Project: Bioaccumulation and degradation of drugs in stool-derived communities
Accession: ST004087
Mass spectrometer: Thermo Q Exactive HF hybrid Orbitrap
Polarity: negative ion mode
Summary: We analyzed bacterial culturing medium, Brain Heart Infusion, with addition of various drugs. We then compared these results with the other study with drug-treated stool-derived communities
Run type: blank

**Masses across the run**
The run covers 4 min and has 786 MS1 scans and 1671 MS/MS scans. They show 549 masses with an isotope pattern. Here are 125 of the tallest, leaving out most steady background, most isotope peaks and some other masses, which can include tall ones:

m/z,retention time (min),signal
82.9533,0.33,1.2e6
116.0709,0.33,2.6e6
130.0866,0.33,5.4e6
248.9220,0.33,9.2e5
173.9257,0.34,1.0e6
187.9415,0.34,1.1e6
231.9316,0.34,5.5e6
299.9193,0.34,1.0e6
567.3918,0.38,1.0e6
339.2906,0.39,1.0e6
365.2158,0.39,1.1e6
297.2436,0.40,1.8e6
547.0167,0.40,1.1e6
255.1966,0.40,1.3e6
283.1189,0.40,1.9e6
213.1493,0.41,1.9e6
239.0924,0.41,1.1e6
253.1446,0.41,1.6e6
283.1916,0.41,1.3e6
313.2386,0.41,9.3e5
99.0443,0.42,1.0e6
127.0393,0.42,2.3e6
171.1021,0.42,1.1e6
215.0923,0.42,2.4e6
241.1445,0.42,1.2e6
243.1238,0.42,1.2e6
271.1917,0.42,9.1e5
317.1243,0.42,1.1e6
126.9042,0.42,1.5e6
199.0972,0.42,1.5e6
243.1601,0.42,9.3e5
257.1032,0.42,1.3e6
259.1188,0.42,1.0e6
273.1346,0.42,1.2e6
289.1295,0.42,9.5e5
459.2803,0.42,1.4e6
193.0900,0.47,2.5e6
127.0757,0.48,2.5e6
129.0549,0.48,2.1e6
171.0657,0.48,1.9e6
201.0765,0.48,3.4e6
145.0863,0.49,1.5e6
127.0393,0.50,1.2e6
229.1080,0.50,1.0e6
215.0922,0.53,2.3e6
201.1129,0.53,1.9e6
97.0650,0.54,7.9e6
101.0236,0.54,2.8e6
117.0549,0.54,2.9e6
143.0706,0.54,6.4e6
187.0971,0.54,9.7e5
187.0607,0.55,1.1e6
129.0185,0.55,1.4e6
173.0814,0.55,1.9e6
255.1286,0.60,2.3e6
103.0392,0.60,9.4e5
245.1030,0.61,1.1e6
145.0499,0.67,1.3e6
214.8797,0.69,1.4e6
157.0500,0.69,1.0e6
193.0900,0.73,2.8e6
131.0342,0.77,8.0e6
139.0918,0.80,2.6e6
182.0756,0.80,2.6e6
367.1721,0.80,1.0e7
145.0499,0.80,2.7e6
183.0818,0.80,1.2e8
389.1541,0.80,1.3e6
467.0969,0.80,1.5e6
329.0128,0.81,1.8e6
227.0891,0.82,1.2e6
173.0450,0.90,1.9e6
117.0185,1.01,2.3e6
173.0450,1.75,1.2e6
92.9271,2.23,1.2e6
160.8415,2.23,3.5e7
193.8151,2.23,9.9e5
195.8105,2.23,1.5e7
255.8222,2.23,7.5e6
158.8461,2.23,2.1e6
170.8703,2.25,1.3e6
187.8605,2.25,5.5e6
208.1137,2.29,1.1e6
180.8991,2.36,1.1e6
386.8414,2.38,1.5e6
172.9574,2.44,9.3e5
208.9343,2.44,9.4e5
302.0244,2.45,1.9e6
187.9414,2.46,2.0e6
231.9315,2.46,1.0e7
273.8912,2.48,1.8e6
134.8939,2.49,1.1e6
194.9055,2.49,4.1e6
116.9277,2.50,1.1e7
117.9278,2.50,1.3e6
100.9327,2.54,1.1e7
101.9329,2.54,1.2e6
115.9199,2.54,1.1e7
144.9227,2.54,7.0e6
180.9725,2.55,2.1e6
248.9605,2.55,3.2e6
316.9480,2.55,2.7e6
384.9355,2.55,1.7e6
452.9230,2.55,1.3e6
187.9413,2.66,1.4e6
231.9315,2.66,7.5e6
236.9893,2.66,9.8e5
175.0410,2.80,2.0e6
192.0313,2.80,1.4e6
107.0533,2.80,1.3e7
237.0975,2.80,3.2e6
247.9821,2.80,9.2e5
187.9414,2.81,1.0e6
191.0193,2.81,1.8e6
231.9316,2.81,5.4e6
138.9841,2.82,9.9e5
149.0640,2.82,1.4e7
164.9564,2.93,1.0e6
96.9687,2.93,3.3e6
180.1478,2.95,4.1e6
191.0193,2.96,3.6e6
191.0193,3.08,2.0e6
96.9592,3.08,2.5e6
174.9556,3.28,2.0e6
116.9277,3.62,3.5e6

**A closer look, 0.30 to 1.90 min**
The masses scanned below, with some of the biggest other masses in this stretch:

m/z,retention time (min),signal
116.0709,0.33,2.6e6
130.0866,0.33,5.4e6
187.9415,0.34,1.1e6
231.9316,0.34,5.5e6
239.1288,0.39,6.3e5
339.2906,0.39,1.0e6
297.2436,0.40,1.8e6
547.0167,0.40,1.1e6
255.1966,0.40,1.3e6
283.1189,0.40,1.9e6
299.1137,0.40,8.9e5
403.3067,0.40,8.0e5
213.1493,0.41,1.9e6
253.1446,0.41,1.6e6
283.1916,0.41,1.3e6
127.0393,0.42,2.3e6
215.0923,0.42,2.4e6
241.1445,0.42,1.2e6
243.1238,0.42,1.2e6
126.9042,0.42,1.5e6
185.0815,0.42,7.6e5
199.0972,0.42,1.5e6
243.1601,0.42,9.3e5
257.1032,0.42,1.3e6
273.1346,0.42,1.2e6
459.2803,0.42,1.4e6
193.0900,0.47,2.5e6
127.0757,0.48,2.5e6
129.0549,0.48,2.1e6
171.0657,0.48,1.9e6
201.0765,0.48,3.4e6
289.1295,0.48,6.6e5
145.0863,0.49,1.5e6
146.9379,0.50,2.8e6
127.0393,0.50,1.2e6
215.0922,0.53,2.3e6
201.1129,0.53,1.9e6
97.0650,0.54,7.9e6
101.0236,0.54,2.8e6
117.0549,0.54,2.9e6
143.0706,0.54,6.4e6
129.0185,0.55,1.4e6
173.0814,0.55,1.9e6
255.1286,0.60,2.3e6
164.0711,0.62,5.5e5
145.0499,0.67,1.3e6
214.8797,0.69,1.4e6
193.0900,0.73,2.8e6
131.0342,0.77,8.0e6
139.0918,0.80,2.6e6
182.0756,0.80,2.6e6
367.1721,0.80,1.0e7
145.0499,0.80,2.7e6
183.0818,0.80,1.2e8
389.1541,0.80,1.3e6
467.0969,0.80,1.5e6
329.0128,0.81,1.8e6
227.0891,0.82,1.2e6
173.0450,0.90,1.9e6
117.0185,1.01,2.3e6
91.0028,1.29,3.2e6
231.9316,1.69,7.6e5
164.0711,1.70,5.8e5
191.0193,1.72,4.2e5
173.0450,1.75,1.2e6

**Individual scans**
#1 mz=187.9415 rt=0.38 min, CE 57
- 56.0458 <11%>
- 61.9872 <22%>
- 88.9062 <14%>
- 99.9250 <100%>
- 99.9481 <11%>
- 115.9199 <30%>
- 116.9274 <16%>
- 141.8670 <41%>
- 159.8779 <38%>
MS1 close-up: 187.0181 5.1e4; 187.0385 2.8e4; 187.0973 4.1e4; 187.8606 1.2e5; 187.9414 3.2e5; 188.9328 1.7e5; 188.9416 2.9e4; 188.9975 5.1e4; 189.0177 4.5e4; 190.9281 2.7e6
Reads as inorganic or metal-containing ion.

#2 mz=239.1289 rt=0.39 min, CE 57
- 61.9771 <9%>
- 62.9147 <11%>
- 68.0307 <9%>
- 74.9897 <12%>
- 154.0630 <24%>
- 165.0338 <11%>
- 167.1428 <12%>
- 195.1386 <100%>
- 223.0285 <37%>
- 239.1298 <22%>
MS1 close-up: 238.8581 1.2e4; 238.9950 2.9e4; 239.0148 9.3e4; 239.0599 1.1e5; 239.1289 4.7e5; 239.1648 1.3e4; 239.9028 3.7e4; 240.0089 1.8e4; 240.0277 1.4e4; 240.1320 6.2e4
Ion C13H19O4-, likely [M-H]- of C13H20O4; structure open. A better scan would help confirm this.
Peak formulas, by exact mass: 239.1298 precursor; 195.1386 C12H19O2- (loss of CO2); 154.0630 C8H10O3-•
Candidates for C13H20O4 [M-H]-, with the chance of each: CC(C)CC(=O)C1=C(O)C(CC(C)C)OC1=O, p=0.18; other, p=0.82

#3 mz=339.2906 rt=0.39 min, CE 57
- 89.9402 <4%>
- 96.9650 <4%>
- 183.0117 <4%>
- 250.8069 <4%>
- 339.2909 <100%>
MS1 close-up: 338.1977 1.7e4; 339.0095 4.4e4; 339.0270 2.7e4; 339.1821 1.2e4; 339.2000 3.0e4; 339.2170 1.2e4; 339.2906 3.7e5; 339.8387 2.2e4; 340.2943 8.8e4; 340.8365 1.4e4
Best ion formula, uncertain: C21H39O3-.

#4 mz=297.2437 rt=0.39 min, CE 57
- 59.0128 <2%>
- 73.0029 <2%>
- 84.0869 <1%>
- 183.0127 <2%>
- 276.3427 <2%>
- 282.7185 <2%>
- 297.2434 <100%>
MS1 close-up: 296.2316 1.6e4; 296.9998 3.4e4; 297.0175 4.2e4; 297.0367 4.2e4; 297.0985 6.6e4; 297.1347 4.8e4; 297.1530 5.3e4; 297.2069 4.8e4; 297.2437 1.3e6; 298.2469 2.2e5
Best ion formula, uncertain: C18H33O3-.

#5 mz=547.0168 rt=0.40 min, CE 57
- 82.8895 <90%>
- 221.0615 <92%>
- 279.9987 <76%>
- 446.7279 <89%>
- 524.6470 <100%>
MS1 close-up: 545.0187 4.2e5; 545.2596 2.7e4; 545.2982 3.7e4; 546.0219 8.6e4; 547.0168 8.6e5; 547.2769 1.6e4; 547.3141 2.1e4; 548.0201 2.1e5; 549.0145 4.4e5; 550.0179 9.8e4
Reads as inorganic or metal-containing ion.

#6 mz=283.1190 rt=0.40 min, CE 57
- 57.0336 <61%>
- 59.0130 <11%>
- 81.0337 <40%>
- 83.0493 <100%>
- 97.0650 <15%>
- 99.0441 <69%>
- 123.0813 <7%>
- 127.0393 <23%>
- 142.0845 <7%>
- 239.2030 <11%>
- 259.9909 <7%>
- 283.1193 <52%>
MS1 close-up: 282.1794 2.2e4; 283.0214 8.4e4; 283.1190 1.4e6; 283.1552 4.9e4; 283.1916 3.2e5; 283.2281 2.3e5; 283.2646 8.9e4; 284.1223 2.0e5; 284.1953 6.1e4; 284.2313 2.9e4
Best ion formula, uncertain: C14H19O6-. This spectrum alone may not be enough to confirm it.

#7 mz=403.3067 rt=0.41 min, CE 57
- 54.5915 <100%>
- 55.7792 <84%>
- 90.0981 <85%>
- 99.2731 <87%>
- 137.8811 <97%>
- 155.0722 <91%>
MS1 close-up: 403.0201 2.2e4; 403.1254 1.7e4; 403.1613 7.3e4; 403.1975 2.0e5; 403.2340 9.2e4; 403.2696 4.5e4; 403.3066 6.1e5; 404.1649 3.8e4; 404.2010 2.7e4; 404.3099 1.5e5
Best ion formula, uncertain: C22H43O6-. Some main peaks are unassigned, so the spectrum may be mixed.

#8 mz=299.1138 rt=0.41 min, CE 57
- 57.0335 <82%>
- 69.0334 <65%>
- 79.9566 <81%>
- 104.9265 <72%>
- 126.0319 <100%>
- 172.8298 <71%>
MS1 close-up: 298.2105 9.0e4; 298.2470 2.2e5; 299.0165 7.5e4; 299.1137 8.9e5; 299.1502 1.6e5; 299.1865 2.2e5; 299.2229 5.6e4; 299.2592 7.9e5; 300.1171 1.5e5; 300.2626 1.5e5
Best ion formula, uncertain: C14H19O7-. The spectrum may be mixed.

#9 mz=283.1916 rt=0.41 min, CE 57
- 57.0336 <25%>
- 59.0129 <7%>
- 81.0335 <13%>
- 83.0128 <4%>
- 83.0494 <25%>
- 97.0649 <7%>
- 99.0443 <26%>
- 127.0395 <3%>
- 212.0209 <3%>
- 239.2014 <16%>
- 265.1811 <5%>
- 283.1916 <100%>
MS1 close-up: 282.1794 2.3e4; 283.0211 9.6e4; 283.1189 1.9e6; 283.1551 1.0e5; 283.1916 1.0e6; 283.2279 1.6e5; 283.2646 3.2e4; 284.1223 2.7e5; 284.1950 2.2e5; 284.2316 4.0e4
Best ion formula, uncertain: C16H27O4-. This spectrum alone may not be enough to confirm it. The spectrum may be mixed.

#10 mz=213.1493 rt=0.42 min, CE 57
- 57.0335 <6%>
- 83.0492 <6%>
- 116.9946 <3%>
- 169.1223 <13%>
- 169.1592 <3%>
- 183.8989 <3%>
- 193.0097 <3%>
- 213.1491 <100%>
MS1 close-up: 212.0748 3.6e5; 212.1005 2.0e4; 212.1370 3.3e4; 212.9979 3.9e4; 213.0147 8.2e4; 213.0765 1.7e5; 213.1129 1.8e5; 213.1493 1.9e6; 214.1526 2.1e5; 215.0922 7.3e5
Best ion formula, uncertain: C12H21O3-. A better scan would help confirm this.

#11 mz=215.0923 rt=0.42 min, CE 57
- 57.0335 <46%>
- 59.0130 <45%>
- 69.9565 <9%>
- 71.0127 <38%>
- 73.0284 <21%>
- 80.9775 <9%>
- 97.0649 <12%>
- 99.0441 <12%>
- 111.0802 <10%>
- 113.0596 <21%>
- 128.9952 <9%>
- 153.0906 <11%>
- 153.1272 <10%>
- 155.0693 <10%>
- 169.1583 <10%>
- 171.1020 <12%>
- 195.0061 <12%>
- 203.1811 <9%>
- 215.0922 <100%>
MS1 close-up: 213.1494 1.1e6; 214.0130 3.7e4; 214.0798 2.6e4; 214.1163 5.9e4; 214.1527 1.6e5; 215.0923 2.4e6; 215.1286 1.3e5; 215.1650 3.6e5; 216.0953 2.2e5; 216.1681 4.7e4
Best ion formula, uncertain: C10H15O5-. This spectrum alone may not be enough to confirm it.

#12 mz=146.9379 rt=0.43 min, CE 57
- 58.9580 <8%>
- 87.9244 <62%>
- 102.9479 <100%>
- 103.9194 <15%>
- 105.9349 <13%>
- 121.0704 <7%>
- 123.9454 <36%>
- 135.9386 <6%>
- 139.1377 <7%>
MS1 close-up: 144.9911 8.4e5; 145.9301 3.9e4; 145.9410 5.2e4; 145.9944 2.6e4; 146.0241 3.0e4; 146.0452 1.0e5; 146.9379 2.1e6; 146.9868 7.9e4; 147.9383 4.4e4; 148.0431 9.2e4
Reads as inorganic or metal-containing ion.

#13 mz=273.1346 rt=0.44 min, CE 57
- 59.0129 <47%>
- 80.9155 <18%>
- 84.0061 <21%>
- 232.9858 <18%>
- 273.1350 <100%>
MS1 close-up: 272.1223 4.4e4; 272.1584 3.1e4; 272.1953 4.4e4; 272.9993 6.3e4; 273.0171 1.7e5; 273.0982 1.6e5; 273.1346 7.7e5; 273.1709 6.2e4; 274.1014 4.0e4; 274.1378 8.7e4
Best ion formula, uncertain: C13H21O6-. A better scan would help confirm this.

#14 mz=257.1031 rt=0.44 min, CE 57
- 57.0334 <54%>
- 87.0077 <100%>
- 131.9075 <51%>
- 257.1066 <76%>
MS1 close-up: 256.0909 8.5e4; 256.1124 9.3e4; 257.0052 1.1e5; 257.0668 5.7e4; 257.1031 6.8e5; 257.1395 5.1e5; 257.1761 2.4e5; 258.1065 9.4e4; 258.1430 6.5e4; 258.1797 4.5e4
Best ion formula, uncertain: C12H17O6-. The spectrum may be mixed.

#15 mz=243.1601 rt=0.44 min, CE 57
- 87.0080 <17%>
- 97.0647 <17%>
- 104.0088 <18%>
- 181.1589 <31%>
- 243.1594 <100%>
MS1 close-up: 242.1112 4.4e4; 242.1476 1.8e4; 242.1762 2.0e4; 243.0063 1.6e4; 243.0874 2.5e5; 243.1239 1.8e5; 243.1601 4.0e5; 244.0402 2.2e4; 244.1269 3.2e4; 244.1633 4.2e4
Ion C13H23O4-, likely [M-H]- of C13H24O4; structure open. The spectrum may be mixed.

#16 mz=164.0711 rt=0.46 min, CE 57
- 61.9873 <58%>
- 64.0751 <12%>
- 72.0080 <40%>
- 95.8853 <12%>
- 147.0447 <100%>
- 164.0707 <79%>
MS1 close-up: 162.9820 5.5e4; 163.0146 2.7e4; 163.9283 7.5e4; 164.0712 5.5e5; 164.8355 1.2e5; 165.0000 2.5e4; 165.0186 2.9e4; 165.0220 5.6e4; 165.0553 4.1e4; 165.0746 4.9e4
Composition C9H10NO2-; not identified further. A better scan would help confirm this.

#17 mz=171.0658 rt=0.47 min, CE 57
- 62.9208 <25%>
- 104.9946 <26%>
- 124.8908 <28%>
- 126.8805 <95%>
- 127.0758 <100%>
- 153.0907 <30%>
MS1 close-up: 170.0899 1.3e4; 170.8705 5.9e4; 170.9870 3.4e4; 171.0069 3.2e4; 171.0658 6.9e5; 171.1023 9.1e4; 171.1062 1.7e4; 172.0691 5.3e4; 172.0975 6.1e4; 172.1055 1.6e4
Composition C8H11O4-; not identified further. A better scan would help confirm this. Some main peaks are unassigned, so the spectrum may be mixed.

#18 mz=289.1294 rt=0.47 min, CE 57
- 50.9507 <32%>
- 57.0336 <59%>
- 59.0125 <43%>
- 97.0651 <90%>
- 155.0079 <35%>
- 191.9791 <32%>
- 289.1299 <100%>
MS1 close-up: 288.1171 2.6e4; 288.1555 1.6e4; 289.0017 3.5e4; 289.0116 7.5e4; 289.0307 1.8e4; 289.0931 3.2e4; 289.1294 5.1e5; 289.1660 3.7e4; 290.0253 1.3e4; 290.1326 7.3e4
Best ion formula, uncertain: C13H21O7-.

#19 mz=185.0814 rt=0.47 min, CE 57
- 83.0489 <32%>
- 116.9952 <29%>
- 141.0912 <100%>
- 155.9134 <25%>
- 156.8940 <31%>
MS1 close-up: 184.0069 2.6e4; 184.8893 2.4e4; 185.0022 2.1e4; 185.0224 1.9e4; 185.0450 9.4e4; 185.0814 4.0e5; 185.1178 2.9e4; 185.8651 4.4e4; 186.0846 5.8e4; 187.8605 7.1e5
Composition C9H13O4-; not identified further. A better scan would help confirm this.

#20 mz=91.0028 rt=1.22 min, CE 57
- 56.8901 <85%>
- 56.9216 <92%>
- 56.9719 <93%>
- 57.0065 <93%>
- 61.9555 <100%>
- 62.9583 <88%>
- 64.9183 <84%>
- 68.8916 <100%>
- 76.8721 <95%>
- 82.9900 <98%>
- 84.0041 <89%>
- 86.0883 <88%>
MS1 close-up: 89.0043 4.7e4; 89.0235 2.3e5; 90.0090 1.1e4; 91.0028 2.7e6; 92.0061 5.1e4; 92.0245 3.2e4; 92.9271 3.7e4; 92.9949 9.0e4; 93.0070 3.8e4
Reads as inorganic or metal-containing ion.

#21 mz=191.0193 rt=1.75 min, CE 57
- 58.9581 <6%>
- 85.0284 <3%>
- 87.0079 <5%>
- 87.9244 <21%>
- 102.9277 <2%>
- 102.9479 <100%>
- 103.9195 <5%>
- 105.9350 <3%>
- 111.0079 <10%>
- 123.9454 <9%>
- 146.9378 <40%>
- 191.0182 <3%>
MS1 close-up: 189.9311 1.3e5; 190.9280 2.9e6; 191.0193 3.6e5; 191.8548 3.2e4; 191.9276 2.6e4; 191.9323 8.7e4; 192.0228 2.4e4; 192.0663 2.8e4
Composition C6H7O7-; not identified further. A better scan would help confirm this. Some main peaks are unassigned, so the spectrum may be mixed. The spectrum may be mixed.

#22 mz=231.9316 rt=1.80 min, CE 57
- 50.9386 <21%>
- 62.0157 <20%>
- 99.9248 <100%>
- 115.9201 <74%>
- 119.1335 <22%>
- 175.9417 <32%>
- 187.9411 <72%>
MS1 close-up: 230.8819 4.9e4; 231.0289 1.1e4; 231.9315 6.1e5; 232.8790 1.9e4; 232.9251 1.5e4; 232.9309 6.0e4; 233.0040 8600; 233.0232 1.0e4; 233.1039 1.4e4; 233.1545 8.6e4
Reads as inorganic or metal-containing ion.

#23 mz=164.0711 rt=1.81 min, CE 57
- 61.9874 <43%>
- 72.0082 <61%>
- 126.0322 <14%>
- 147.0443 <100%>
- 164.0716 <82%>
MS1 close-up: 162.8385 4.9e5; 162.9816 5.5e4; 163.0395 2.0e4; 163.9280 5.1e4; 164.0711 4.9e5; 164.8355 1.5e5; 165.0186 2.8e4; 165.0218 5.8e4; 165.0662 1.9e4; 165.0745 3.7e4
Composition C9H10NO2-; not identified further. A better scan would help confirm this.

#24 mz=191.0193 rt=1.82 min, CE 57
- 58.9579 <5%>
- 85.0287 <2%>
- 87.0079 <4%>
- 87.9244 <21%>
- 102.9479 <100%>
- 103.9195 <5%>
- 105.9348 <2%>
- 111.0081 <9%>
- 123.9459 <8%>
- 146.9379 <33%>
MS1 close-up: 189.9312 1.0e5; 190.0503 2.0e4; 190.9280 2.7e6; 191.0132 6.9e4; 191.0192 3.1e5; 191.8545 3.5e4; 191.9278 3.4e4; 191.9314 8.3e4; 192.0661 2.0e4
Composition C6H7O7-; not identified further. A better scan would help confirm this. Some main peaks are unassigned, so the spectrum may be mixed. The spectrum may be mixed.

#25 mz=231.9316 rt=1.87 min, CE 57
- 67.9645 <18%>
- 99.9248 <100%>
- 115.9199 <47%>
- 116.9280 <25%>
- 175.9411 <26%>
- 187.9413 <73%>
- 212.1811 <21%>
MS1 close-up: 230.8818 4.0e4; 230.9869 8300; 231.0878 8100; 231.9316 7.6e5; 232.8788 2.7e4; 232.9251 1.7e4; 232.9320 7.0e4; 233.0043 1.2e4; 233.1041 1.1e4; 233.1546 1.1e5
Reads as inorganic or metal-containing ion.

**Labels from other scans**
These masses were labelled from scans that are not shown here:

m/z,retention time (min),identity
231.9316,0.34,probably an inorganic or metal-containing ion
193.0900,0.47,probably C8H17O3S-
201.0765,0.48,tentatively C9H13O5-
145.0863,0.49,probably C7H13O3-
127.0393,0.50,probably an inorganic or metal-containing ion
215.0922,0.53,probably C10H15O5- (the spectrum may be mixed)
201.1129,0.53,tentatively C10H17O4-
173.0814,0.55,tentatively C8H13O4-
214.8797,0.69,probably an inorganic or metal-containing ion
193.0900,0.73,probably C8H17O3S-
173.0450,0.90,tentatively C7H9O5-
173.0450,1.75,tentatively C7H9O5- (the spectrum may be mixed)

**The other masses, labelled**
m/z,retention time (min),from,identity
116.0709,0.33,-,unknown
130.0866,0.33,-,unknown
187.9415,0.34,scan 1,probably an inorganic or metal-containing ion
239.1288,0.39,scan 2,probably C13H20O4 [M-H]-
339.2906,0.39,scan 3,tentatively C21H39O3-
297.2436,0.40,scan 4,tentatively C18H33O3-
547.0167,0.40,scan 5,probably an inorganic or metal-containing ion
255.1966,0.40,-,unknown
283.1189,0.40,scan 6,tentatively C14H19O6-
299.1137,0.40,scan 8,tentatively C14H19O7- (the spectrum may be mixed)
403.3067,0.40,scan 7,tentatively C22H43O6- (the spectrum may be mixed)
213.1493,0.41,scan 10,tentatively C12H21O3-
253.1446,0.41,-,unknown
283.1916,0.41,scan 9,tentatively C16H27O4- (the spectrum may be mixed)
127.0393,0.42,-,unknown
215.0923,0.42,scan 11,tentatively C10H15O5-
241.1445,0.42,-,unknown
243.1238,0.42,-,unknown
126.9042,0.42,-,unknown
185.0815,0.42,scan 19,probably C9H13O4-
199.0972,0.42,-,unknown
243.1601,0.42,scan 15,probably C13H24O4 [M-H]- (the spectrum may be mixed)
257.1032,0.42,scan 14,tentatively C12H17O6- (the spectrum may be mixed)
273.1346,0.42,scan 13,tentatively C13H21O6-
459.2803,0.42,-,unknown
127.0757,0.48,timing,probably an in-source fragment of the molecule that gives 171.0657 (C8H11O4-)
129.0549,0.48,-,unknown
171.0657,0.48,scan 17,probably C8H11O4- (the spectrum may be mixed)
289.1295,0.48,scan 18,tentatively C13H21O7-
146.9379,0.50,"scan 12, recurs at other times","probably an inorganic or metal-containing ion (perhaps background, or a peak's tail)"
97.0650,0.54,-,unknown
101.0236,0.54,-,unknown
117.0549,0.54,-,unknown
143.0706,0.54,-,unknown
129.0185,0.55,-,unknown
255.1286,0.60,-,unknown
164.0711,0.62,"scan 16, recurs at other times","probably C9H10NO2- (perhaps background, or a peak's tail)"
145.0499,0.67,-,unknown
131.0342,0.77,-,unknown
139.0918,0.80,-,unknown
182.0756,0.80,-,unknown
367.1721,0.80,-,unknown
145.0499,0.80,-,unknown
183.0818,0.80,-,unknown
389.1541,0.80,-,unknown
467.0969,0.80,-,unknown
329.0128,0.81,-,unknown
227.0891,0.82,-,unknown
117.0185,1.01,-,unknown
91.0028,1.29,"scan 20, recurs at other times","probably an inorganic or metal-containing ion (perhaps background, or a peak's tail)"
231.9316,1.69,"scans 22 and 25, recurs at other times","probably an inorganic or metal-containing ion (perhaps background, or a peak's tail)"
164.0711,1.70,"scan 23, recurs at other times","probably C9H10NO2- (perhaps background, or a peak's tail)"
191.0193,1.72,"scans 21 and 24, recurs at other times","probably C6H7O7- (the spectrum may be mixed) (perhaps background, or a peak's tail)"